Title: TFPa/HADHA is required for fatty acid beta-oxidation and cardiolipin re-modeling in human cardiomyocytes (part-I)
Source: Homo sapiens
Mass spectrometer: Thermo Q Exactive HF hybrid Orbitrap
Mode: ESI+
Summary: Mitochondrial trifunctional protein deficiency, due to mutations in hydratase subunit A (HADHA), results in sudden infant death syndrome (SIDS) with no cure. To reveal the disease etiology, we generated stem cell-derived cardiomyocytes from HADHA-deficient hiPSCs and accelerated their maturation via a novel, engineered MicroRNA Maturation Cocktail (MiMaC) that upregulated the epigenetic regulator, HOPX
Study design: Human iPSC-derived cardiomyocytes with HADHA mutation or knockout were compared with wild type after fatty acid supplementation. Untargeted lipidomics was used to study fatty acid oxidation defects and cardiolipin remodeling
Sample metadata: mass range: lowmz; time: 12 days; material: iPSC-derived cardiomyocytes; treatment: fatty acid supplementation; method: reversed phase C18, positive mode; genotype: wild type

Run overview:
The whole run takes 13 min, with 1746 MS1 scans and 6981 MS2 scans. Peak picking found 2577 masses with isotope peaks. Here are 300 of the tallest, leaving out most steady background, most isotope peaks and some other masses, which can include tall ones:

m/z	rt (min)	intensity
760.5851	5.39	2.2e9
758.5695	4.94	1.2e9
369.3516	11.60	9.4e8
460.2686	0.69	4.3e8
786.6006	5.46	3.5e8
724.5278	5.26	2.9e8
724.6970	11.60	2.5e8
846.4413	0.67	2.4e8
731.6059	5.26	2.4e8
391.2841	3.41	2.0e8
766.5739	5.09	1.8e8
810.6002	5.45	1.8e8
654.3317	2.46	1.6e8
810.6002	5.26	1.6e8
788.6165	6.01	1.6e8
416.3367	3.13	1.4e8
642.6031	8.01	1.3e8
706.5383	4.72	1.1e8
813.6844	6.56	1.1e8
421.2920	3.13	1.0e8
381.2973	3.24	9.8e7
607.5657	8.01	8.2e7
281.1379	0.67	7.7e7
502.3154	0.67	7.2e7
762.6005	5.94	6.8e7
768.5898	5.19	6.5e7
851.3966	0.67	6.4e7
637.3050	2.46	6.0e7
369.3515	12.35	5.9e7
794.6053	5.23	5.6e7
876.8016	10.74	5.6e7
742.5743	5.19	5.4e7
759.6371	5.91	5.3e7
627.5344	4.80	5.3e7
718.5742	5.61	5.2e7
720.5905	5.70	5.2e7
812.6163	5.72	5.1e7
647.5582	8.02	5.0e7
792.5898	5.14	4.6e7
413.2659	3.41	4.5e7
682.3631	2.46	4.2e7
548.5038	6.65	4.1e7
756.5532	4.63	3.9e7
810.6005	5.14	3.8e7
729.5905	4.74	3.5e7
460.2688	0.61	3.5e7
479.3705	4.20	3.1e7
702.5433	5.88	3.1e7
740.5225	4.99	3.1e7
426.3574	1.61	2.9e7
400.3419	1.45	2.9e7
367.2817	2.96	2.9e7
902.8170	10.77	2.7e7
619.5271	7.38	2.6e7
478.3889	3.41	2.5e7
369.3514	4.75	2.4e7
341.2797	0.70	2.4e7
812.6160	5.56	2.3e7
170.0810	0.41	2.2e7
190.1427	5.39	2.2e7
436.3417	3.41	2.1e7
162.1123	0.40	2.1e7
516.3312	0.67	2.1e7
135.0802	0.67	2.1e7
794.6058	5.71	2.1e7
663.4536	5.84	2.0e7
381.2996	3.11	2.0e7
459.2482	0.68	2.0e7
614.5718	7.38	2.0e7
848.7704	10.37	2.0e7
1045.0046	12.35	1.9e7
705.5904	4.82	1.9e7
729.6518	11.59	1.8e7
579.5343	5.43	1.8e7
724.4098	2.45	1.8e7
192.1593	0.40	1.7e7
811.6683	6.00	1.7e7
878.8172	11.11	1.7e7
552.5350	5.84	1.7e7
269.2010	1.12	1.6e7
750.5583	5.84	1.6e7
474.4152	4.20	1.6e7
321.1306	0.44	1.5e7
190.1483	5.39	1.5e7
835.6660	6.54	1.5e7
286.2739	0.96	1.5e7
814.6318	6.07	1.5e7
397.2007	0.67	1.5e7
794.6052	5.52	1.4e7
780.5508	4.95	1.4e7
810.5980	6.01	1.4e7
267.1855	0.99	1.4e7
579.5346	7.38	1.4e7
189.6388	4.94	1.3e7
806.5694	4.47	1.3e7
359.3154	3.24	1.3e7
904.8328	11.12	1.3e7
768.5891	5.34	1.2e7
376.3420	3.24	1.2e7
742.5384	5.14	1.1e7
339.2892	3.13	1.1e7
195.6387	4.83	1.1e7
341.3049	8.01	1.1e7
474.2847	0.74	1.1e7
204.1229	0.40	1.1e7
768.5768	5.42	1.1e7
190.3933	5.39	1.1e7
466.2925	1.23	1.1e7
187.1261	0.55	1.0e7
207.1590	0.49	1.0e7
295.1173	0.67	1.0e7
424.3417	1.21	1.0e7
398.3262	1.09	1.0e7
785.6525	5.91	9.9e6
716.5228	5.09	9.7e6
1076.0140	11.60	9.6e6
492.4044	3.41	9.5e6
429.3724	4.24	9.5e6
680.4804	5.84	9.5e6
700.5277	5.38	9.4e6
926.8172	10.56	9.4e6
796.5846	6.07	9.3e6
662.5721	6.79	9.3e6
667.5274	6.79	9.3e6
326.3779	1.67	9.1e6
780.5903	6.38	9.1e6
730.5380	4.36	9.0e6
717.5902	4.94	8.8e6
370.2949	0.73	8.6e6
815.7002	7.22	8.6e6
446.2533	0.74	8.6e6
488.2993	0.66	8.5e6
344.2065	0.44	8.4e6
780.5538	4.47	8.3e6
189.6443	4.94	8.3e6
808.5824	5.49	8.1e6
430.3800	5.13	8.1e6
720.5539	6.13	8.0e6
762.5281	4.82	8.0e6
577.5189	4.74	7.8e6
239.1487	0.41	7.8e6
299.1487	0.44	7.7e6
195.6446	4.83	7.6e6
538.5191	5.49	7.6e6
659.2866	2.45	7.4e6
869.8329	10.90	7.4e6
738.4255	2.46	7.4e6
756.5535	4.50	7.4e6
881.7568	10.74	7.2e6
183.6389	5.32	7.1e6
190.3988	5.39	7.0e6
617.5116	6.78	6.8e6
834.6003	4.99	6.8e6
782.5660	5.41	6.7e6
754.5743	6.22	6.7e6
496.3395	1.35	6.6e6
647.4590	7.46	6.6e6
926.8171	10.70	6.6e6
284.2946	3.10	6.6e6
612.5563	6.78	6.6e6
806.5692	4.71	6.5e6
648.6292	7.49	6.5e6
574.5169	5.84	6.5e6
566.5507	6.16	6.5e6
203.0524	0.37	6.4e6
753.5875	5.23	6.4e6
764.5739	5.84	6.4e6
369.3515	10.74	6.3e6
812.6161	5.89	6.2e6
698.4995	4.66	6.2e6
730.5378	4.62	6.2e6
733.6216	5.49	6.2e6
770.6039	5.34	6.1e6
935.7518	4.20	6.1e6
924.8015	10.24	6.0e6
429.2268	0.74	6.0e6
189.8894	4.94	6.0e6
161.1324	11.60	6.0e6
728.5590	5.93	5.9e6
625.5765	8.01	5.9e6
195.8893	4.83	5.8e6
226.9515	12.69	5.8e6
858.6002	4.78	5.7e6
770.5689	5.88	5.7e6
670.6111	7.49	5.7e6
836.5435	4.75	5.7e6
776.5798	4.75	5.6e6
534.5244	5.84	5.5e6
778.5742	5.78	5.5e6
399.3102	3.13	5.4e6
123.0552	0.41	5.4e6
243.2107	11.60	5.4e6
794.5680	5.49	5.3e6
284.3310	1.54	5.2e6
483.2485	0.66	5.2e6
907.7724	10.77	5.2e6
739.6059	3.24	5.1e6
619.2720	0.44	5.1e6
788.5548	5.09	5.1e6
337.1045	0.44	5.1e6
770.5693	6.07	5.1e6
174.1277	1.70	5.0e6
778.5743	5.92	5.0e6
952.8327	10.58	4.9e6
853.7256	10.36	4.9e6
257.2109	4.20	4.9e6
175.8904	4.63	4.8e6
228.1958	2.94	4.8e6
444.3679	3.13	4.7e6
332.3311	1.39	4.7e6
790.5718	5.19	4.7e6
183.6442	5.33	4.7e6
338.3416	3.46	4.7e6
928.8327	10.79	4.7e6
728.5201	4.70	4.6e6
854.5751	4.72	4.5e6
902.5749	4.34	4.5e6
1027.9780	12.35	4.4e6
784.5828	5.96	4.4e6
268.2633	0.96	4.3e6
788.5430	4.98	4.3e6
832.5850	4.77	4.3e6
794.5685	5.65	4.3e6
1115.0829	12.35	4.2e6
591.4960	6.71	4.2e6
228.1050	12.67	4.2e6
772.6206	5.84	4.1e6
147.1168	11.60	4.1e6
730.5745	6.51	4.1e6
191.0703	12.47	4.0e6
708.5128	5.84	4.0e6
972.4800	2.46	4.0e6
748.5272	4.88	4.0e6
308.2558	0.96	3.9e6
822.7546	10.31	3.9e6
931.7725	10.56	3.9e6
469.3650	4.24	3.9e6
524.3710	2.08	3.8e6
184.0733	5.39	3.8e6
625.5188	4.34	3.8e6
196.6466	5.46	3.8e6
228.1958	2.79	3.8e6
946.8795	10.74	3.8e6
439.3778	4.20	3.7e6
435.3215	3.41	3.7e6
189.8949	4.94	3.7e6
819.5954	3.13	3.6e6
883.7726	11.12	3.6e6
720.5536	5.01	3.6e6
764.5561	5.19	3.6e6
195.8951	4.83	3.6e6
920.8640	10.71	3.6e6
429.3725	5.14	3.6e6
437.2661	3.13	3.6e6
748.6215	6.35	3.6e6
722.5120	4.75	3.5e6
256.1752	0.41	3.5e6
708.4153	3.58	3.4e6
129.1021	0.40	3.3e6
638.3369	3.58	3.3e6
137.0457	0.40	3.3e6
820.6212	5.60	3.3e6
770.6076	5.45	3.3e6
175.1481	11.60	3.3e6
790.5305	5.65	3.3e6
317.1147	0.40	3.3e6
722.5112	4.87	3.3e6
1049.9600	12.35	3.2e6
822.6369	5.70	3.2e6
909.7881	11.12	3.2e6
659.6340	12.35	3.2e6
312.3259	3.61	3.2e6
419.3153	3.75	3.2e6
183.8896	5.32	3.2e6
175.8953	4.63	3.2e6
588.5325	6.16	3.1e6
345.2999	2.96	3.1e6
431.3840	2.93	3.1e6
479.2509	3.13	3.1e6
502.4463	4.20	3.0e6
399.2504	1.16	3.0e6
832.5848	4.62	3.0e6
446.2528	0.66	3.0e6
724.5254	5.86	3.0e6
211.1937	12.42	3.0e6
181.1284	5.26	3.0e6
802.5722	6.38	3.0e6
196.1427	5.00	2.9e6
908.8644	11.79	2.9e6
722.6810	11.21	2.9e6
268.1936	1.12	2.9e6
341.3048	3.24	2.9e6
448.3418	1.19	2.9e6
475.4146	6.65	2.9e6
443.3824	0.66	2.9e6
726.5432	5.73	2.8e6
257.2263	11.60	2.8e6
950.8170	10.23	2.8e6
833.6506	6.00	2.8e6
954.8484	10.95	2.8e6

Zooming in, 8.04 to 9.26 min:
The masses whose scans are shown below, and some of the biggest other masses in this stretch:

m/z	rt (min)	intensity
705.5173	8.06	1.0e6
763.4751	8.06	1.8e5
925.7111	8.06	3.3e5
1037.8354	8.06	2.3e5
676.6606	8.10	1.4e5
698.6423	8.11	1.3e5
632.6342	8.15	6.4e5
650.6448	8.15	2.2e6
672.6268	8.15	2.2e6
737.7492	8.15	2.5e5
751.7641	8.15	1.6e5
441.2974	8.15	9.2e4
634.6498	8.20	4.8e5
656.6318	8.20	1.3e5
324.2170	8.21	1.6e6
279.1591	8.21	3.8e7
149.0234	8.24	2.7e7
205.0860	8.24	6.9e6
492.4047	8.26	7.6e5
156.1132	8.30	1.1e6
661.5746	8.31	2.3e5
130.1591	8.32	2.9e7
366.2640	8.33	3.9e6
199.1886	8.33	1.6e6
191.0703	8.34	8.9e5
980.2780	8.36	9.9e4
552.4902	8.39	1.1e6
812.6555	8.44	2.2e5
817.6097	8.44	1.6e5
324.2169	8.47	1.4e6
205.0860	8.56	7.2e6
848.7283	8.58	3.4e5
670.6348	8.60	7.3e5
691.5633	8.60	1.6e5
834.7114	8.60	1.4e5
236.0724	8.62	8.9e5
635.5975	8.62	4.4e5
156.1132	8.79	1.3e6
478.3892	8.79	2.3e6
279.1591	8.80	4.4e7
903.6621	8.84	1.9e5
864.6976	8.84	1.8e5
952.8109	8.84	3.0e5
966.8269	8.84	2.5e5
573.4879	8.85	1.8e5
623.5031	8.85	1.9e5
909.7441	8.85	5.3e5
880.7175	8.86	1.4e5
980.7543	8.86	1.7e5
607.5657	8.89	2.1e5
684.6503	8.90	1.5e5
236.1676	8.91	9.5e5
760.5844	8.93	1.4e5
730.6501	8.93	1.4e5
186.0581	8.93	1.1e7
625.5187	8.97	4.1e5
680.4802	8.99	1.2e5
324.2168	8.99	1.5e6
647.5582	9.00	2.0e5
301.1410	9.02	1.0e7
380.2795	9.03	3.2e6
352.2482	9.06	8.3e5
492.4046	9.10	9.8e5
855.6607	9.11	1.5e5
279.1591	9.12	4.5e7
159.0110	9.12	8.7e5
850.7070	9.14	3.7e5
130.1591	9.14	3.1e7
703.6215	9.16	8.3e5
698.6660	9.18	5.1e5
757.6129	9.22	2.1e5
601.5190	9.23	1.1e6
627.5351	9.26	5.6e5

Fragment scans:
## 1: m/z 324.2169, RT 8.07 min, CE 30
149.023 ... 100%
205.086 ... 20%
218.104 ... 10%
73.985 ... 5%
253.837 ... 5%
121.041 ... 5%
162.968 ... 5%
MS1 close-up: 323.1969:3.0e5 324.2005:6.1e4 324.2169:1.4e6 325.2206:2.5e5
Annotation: Likely formula C18H26O4 ([M+NH4]+, ion C18H30NO4+). Likely class: Benzene and substituted derivatives.
Peak assignments: 149.023 C8H5O3+

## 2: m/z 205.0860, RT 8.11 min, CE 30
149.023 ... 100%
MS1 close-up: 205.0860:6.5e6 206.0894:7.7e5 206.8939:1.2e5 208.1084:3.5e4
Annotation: Composition C12H13O3+; not identified further. Possibly formed in the source.
Peak assignments: 149.023 C8H5O3+ (C4H8 lost)

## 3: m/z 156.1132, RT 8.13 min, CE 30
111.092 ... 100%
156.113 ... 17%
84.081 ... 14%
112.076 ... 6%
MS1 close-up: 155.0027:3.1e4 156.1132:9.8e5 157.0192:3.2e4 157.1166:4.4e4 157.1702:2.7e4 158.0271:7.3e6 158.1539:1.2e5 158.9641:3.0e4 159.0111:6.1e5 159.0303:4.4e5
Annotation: Likely formula C7H13N3O ([M+H]+, ion C7H14N3O+). Likely class: Carboxylic acids and derivatives.
Peak assignments: 84.081 C5H10N+ (C2H4N2O lost) | 111.092 C6H11N2+ (CH3NO lost) | 112.076 C6H10NO+ (CH4N2 lost) | 156.113 precursor

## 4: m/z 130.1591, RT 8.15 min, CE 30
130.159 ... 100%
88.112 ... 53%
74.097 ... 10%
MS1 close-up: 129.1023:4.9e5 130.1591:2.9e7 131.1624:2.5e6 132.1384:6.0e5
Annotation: Composition C8H20N+; not identified further. Likely class: Organonitrogen compounds.
Peak assignments: 74.097 C4H12N+ (C4H8 lost) | 88.112 C5H14N+ (C3H6 lost) | 130.159 precursor

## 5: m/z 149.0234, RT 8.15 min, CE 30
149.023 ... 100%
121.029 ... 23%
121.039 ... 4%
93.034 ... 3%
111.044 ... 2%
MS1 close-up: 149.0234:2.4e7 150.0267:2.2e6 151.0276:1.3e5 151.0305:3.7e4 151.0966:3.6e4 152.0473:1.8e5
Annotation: Composition C8H5O3+; not identified further.
Peak assignments: 93.034 C6H5O+ (C2O2 lost) | 121.029 C7H5O2+ (CO lost) | 149.023 precursor

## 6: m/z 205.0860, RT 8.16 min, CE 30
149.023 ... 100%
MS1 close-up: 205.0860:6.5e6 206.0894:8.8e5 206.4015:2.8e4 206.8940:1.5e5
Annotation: Composition C12H13O3+; not identified further.
Peak assignments: 149.023 C8H5O3+ (C4H8 lost)

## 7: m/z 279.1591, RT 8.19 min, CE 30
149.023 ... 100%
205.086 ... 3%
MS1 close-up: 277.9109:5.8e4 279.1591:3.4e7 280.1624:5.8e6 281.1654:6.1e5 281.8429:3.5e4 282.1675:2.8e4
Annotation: [M+H]+ of C16H22O4; a weak lead is Dibutyl phthalate, CCCCOC(=O)c1ccccc1C(=O)OCCCC or something close to it. Likely class: Benzene and substituted derivatives.
Peak assignments: 149.023 C8H5O3+ (C8H18O lost)
Possible structures for C16H22O4 [M+H]+ (probability): Dibutyl phthalate, CCCCOC(=O)c1ccccc1C(=O)OCCCC: 44% | Diisobutyl phthalate, CC(C)COC(=O)c1ccccc1C(=O)OCC(C)C: 5% | Octyl hydrogen phthalate, CCCCCCCCOC(=O)c1ccccc1C(=O)O: 4% | Butyl isobutyl phthalate, CCCCOC(=O)c1ccccc1C(=O)OCC(C)C: 3% | not listed: 44%

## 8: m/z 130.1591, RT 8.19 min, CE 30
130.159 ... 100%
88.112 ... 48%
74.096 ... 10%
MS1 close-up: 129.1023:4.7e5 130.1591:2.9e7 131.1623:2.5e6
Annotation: Composition C8H20N+; not identified further. Likely class: Organonitrogen compounds.
Peak assignments: 74.096 C4H12N+ (C4H8 lost) | 88.112 C5H14N+ (C3H6 lost) | 130.159 precursor

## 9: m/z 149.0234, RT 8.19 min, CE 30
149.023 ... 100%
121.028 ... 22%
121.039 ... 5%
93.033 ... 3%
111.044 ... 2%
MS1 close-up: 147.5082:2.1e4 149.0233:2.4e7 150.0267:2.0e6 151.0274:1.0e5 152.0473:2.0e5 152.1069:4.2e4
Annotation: Composition C8H5O3+; not identified further.
Peak assignments: 93.033 C6H5O+ (C2O2 lost) | 121.028 C7H5O2+ (CO lost) | 149.023 precursor

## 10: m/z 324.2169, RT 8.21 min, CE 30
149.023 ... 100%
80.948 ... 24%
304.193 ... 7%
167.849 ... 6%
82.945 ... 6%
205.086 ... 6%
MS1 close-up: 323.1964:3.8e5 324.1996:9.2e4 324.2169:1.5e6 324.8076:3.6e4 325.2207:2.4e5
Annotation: Likely formula C18H26O4 ([M+NH4]+, ion C18H30NO4+). Likely class: Benzene and substituted derivatives.
Peak assignments: 149.023 C8H5O3+
Possible structures for C18H26O4 [M+NH4]+ (probability): 1-O-butyl 2-O-hexyl benzene-1,2-dicarboxylate, CCCCCCOC(=O)c1ccccc1C(=O)OCCCC: 12% | not listed: 88%

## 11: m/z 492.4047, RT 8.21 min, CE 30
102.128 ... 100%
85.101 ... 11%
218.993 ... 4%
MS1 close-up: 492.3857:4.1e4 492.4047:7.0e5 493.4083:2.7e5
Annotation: Tentative composition C30H54NO4+.
Peak assignments: 85.101 C6H13+ | 102.128 C6H16N+

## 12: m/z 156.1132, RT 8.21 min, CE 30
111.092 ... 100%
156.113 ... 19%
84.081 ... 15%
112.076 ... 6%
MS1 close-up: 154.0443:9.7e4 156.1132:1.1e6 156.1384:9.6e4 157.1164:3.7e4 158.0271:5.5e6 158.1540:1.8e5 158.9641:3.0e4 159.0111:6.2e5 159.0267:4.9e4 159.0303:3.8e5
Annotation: Likely formula C7H13N3O ([M+H]+, ion C7H14N3O+). Likely class: Carboxylic acids and derivatives.
Peak assignments: 84.081 C5H10N+ (C2H4N2O lost) | 111.092 C6H11N2+ (CH3NO lost) | 112.076 C6H10NO+ (CH4N2 lost) | 156.113 precursor

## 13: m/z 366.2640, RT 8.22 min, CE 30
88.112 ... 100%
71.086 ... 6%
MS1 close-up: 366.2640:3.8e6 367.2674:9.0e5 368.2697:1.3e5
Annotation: Tentative composition C21H36NO4+.
Peak assignments: 71.086 C5H11+ | 88.112 C5H14N+

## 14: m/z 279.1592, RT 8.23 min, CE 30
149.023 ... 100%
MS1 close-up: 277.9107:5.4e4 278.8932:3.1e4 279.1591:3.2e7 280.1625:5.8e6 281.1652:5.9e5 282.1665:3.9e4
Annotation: [M+H]+ of C16H22O4; a weak lead is Dibutyl phthalate, CCCCOC(=O)c1ccccc1C(=O)OCCCC or something close to it. Likely class: Benzene and substituted derivatives.
Peak assignments: 149.023 C8H5O3+ (C8H18O lost)
Possible structures for C16H22O4 [M+H]+ (probability): Dibutyl phthalate, CCCCOC(=O)c1ccccc1C(=O)OCCCC: 44% | Diisobutyl phthalate, CC(C)COC(=O)c1ccccc1C(=O)OCC(C)C: 7% | Octyl hydrogen phthalate, CCCCCCCCOC(=O)c1ccccc1C(=O)O: 5% | not listed: 44%

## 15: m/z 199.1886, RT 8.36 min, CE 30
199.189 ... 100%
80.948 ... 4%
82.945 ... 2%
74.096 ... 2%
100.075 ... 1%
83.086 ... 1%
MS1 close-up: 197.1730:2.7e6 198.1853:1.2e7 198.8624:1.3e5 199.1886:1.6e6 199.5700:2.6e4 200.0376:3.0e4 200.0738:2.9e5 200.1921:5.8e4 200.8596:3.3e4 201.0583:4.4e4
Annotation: Fragments with one fitting formula: 74.096 C4H12N+.

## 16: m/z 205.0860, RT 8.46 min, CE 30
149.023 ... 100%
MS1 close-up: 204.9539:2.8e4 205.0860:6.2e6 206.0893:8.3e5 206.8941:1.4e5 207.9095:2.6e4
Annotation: Composition C12H13O3+; not identified further. Possibly formed in the source.
Peak assignments: 149.023 C8H5O3+ (C4H8 lost)

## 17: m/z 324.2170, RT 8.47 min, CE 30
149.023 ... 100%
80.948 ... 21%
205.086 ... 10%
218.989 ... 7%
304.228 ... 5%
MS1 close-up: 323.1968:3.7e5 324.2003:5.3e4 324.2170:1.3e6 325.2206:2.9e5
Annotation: Likely formula C18H26O4 ([M+NH4]+, ion C18H30NO4+). Likely class: Benzene and substituted derivatives.
Peak assignments: 149.023 C8H5O3+

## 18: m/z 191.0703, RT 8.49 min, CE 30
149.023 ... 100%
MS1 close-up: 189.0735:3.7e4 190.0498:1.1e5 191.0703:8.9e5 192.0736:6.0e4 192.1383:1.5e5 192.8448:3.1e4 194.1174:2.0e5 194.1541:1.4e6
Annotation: Composition C11H11O3+; not identified further.
Peak assignments: 149.023 C8H5O3+ (C3H6 lost)
Possible structures for C11H12O4 [M+H-H2O]+ (probability): 2-propoxycarbonylbenzoic acid, CCCOC(=O)c1ccccc1C(=O)O: 40% | not listed: 60%

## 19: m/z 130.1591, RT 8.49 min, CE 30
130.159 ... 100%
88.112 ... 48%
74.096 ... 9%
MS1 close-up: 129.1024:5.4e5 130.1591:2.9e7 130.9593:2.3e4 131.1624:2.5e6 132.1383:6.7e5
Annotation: Composition C8H20N+; not identified further. Likely class: Organonitrogen compounds.
Peak assignments: 74.096 C4H12N+ (C4H8 lost) | 88.112 C5H14N+ (C3H6 lost) | 130.159 precursor

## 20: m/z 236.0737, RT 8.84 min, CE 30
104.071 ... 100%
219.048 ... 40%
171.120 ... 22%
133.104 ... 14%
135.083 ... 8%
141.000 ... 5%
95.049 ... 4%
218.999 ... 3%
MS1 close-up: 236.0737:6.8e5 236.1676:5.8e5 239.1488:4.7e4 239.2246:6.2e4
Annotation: Tentative composition C12H14NO2S+. This spectrum alone may not be enough to confirm it.
Peak assignments: 141.000 C6H5O2S+ (C6H9N lost) | 219.048 C12H11O2S+ (NH3 lost)

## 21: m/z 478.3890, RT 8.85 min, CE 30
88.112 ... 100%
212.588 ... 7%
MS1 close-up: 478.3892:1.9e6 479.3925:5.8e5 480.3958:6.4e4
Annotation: Tentative composition C29H52NO4+.
Peak assignments: 88.112 C5H14N+

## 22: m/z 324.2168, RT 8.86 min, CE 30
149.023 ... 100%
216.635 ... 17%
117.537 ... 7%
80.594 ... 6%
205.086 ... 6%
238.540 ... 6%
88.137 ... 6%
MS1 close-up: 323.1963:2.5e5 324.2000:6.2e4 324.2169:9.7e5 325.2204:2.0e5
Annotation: Likely formula C18H26O4 ([M+NH4]+, ion C18H30NO4+). Likely class: Benzene and substituted derivatives.
Peak assignments: 149.023 C8H5O3+
Possible structures for C18H26O4 [M+NH4]+ (probability): 1-O-butyl 2-O-hexyl benzene-1,2-dicarboxylate, CCCCCCOC(=O)c1ccccc1C(=O)OCCCC: 18% | not listed: 82%

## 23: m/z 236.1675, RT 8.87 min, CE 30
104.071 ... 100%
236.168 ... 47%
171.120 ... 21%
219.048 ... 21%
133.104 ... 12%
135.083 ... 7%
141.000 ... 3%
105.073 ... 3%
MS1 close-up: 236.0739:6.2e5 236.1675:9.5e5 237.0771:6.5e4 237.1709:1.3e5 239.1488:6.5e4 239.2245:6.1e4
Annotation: Fragments with one fitting formula: 104.071 C4H10NO2+. Formula candidates: C11H26NO2S+, score 0.45.

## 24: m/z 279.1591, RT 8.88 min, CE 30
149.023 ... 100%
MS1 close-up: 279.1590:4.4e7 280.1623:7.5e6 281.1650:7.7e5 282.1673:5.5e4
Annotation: [M+H]+ of C16H22O4; a weak lead is Dibutyl phthalate, CCCCOC(=O)c1ccccc1C(=O)OCCCC or something close to it. Likely class: Benzene and substituted derivatives.
Peak assignments: 149.023 C8H5O3+ (C8H18O lost)
Possible structures for C16H22O4 [M+H]+ (probability): Dibutyl phthalate, CCCCOC(=O)c1ccccc1C(=O)OCCCC: 44% | Diisobutyl phthalate, CC(C)COC(=O)c1ccccc1C(=O)OCC(C)C: 5% | Octyl hydrogen phthalate, CCCCCCCCOC(=O)c1ccccc1C(=O)O: 4% | not listed: 47%

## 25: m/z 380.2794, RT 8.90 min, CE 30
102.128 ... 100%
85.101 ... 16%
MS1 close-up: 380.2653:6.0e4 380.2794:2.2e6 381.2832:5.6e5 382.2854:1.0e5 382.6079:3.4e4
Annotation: Composition C22H38NO4+; not identified further.
Peak assignments: 85.101 C6H13+ | 102.128 C6H16N+

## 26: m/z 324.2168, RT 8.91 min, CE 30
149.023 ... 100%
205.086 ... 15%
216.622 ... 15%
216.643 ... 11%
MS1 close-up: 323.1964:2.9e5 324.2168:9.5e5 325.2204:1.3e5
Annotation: Likely formula C18H26O4 ([M+NH4]+, ion C18H30NO4+). Likely class: Benzene and substituted derivatives.
Peak assignments: 149.023 C8H5O3+
Possible structures for C18H26O4 [M+NH4]+ (probability): 1-O-butyl 2-O-hexyl benzene-1,2-dicarboxylate, CCCCCCOC(=O)c1ccccc1C(=O)OCCCC: 18% | not listed: 82%

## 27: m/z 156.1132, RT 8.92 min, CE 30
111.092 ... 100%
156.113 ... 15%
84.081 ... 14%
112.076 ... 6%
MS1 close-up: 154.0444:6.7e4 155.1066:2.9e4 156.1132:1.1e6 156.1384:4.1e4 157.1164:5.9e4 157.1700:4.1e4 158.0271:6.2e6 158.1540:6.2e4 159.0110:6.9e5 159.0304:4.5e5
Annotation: Likely formula C7H13N3O ([M+H]+, ion C7H14N3O+). Likely class: Carboxylic acids and derivatives.
Peak assignments: 84.081 C5H10N+ (C2H4N2O lost) | 111.092 C6H11N2+ (CH3NO lost) | 112.076 C6H10NO+ (CH4N2 lost) | 156.113 precursor

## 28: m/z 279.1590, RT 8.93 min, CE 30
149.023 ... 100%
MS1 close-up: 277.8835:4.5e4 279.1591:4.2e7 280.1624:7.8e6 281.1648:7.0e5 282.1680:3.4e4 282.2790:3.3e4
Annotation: [M+H]+ of C16H22O4; a weak lead is Dibutyl phthalate, CCCCOC(=O)c1ccccc1C(=O)OCCCC or something close to it. Likely class: Benzene and substituted derivatives.
Peak assignments: 149.023 C8H5O3+ (C8H18O lost)
Possible structures for C16H22O4 [M+H]+ (probability): Dibutyl phthalate, CCCCOC(=O)c1ccccc1C(=O)OCCCC: 44% | Diisobutyl phthalate, CC(C)COC(=O)c1ccccc1C(=O)OCC(C)C: 5% | Octyl hydrogen phthalate, CCCCCCCCOC(=O)c1ccccc1C(=O)O: 5% | not listed: 46%

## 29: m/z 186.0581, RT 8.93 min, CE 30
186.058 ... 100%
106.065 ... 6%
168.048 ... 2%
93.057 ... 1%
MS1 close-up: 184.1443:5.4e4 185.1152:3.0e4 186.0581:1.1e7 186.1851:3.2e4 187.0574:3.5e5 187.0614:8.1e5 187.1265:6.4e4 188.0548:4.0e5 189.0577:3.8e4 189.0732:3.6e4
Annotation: Tentative composition C8H12NO2S+. This spectrum alone may not be enough to confirm it.
Peak assignments: 93.057 C6H7N+• | 106.065 C7H8N+ (CH4O2S lost) | 168.048 C8H10NOS+ (H2O lost) | 186.058 precursor

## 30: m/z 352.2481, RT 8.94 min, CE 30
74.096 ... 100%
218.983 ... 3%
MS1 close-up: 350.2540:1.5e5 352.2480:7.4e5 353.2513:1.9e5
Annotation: Tentative composition C20H34NO4+. A better scan would help confirm this.
Peak assignments: 74.096 C4H12N+

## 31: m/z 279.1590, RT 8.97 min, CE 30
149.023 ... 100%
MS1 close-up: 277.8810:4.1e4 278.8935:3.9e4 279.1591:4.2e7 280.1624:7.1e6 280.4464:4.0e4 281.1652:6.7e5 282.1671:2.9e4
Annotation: [M+H]+ of C16H22O4; a weak lead is Dibutyl phthalate, CCCCOC(=O)c1ccccc1C(=O)OCCCC or something close to it. Likely class: Benzene and substituted derivatives.
Peak assignments: 149.023 C8H5O3+ (C8H18O lost)
Possible structures for C16H22O4 [M+H]+ (probability): Dibutyl phthalate, CCCCOC(=O)c1ccccc1C(=O)OCCCC: 44% | Diisobutyl phthalate, CC(C)COC(=O)c1ccccc1C(=O)OCC(C)C: 5% | Octyl hydrogen phthalate, CCCCCCCCOC(=O)c1ccccc1C(=O)O: 5% | not listed: 46%

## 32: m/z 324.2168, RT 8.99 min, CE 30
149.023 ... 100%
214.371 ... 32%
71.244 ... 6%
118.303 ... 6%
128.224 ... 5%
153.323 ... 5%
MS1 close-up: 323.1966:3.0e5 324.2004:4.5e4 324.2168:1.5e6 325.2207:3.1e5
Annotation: Composition C18H30NO4+; not identified further. Likely class: Benzene and substituted derivatives. A better scan would help confirm this.
Peak assignments: 149.023 C8H5O3+

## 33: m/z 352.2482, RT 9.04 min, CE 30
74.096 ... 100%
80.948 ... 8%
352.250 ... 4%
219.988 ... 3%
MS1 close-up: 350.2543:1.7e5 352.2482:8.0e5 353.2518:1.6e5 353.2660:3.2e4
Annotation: Tentative composition C20H34NO4+.
Peak assignments: 74.096 C4H12N+ | 352.250 precursor

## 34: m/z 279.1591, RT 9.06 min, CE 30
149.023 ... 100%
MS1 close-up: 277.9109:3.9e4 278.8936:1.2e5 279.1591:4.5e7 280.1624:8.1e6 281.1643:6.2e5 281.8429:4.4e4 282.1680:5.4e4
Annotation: [M+H]+ of C16H22O4; a weak lead is Dibutyl phthalate, CCCCOC(=O)c1ccccc1C(=O)OCCCC or something close to it. Likely class: Benzene and substituted derivatives.
Peak assignments: 149.023 C8H5O3+ (C8H18O lost)
Possible structures for C16H22O4 [M+H]+ (probability): Dibutyl phthalate, CCCCOC(=O)c1ccccc1C(=O)OCCCC: 44% | Diisobutyl phthalate, CC(C)COC(=O)c1ccccc1C(=O)OCC(C)C: 6% | Octyl hydrogen phthalate, CCCCCCCCOC(=O)c1ccccc1C(=O)O: 5% | not listed: 45%

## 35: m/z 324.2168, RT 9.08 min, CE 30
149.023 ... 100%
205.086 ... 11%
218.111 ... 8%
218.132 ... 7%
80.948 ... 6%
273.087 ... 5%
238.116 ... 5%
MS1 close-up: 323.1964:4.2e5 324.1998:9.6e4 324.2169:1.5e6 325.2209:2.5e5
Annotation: Likely formula C18H26O4 ([M+NH4]+, ion C18H30NO4+). Likely class: Benzene and substituted derivatives.
Peak assignments: 149.023 C8H5O3+
Possible structures for C18H26O4 [M+NH4]+ (probability): 1-O-butyl 2-O-hexyl benzene-1,2-dicarboxylate, CCCCCCOC(=O)c1ccccc1C(=O)OCCCC: 12% | not listed: 88%

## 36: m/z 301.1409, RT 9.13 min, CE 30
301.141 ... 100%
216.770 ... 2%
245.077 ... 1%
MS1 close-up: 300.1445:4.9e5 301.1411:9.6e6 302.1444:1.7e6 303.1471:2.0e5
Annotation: Composition C16H22NaO4+; not identified further. A better scan would help confirm this.

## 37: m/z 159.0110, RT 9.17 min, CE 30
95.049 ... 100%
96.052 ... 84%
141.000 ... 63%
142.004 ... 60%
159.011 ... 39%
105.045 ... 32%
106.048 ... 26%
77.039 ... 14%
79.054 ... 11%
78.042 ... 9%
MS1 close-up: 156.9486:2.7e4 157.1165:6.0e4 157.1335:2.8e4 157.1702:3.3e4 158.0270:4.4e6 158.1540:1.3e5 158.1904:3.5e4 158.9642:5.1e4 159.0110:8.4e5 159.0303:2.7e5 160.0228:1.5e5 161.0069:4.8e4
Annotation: [M+H]+ of C6H6O3S: Benzenesulfonic acid, O=S(=O)(O)c1ccccc1.

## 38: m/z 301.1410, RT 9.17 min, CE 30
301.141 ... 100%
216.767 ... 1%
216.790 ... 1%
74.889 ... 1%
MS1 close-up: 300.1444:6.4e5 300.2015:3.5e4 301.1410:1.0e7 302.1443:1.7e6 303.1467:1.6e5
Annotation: Composition C16H22NaO4+; not identified further. A better scan would help confirm this.

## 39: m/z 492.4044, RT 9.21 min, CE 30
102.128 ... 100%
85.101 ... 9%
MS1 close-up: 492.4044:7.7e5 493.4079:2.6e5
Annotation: Tentative composition C30H54NO4+.
Peak assignments: 85.101 C6H13+ | 102.128 C6H16N+

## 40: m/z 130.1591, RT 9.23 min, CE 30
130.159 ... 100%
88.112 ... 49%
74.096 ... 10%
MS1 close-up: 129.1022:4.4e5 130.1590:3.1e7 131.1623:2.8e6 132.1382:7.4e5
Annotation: Composition C8H20N+; not identified further. Likely class: Organonitrogen compounds.
Peak assignments: 74.096 C4H12N+ (C4H8 lost) | 88.112 C5H14N+ (C3H6 lost) | 130.159 precursor

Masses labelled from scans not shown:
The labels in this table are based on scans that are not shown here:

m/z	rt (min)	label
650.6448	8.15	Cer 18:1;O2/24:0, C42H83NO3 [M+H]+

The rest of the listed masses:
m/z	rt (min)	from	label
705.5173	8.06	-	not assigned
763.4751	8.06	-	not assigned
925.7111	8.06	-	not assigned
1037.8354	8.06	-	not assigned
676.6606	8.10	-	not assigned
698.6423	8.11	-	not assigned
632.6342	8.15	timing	probably [M+H-H2O]+ of the molecule that gives 650.6448 (Cer 18:1;O2/24:0)
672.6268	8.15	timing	probably [M+Na]+ of the molecule that gives 650.6448 (Cer 18:1;O2/24:0)
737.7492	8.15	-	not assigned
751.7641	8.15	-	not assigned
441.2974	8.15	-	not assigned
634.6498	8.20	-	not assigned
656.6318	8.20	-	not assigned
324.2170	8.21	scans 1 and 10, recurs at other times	probably C18H26O4 [M+NH4]+ (perhaps background, or a peak's tail)
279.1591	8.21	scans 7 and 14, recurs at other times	tentatively Dibutyl phthalate or an isomer, C16H22O4 [M+H]+, usually a lab contaminant (perhaps background, or a peak's tail)
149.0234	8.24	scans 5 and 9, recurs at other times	C8H5O3+ (perhaps background, or a peak's tail)
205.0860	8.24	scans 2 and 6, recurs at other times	C12H13O3+ (perhaps background, or a peak's tail)
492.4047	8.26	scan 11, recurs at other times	tentatively C30H54NO4+ (perhaps background, or a peak's tail)
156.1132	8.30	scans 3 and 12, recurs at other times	probably C7H13N3O [M+H]+ (perhaps background, or a peak's tail)
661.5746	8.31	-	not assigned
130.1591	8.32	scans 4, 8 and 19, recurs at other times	C8H20N+ (perhaps background, or a peak's tail)
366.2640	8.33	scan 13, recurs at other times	tentatively C21H36NO4+ (perhaps background, or a peak's tail)
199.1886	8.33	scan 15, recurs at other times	not assigned (perhaps background, or a peak's tail)
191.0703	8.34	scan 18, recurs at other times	C11H11O3+ (perhaps background, or a peak's tail)
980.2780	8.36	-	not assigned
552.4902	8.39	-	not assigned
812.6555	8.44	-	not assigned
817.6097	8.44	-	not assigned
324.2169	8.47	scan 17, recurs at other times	probably C18H26O4 [M+NH4]+ (perhaps background, or a peak's tail)
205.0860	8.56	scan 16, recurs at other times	C12H13O3+ (perhaps background, or a peak's tail)
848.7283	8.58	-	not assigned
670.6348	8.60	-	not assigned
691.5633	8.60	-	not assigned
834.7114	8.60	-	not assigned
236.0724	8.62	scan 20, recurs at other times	tentatively C12H14NO2S+ (perhaps background, or a peak's tail)
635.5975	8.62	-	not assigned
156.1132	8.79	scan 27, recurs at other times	probably C7H13N3O [M+H]+ (perhaps background, or a peak's tail)
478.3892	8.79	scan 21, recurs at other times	tentatively C29H52NO4+ (perhaps background, or a peak's tail)
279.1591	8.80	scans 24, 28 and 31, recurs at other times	tentatively Dibutyl phthalate or an isomer, C16H22O4 [M+H]+, usually a lab contaminant (perhaps background, or a peak's tail)
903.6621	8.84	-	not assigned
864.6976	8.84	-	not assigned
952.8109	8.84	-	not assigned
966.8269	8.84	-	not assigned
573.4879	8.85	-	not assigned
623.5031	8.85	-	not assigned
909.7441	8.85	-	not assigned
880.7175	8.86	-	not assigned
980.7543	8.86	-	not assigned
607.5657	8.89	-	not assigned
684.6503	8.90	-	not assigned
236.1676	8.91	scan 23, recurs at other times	not assigned (perhaps background, or a peak's tail)
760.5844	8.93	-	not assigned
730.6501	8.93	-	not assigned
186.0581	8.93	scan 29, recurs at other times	tentatively C8H12NO2S+ (perhaps background, or a peak's tail)
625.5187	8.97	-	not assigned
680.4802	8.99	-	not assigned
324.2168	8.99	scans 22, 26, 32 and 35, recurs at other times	probably C18H26O4 [M+NH4]+ (perhaps background, or a peak's tail)
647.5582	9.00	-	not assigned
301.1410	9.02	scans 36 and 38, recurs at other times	probably C16H22NaO4+ (perhaps background, or a peak's tail)
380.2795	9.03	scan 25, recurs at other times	C22H38NO4+ (perhaps background, or a peak's tail)
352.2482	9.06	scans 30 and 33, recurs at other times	tentatively C20H34NO4+ (perhaps background, or a peak's tail)
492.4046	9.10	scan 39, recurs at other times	tentatively C30H54NO4+ (perhaps background, or a peak's tail)
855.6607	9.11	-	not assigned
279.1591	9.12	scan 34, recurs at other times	tentatively Dibutyl phthalate or an isomer, C16H22O4 [M+H]+, usually a lab contaminant (perhaps background, or a peak's tail)
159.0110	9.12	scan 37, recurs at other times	likely Benzenesulfonic acid, C6H6O3S [M+H]+, usually a lab contaminant (perhaps background, or a peak's tail)
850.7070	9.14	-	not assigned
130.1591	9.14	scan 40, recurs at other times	C8H20N+ (perhaps background, or a peak's tail)
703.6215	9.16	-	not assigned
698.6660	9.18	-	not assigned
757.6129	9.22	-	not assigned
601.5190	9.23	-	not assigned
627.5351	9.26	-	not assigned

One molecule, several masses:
- At 8.15 min, 3 masses probably come from one molecule, Cer 18:1;O2/24:0 (C42H83NO3): 650.6448 [M+H]+, 672.6268 [M+Na]+ and 632.6342 [M+H-H2O]+.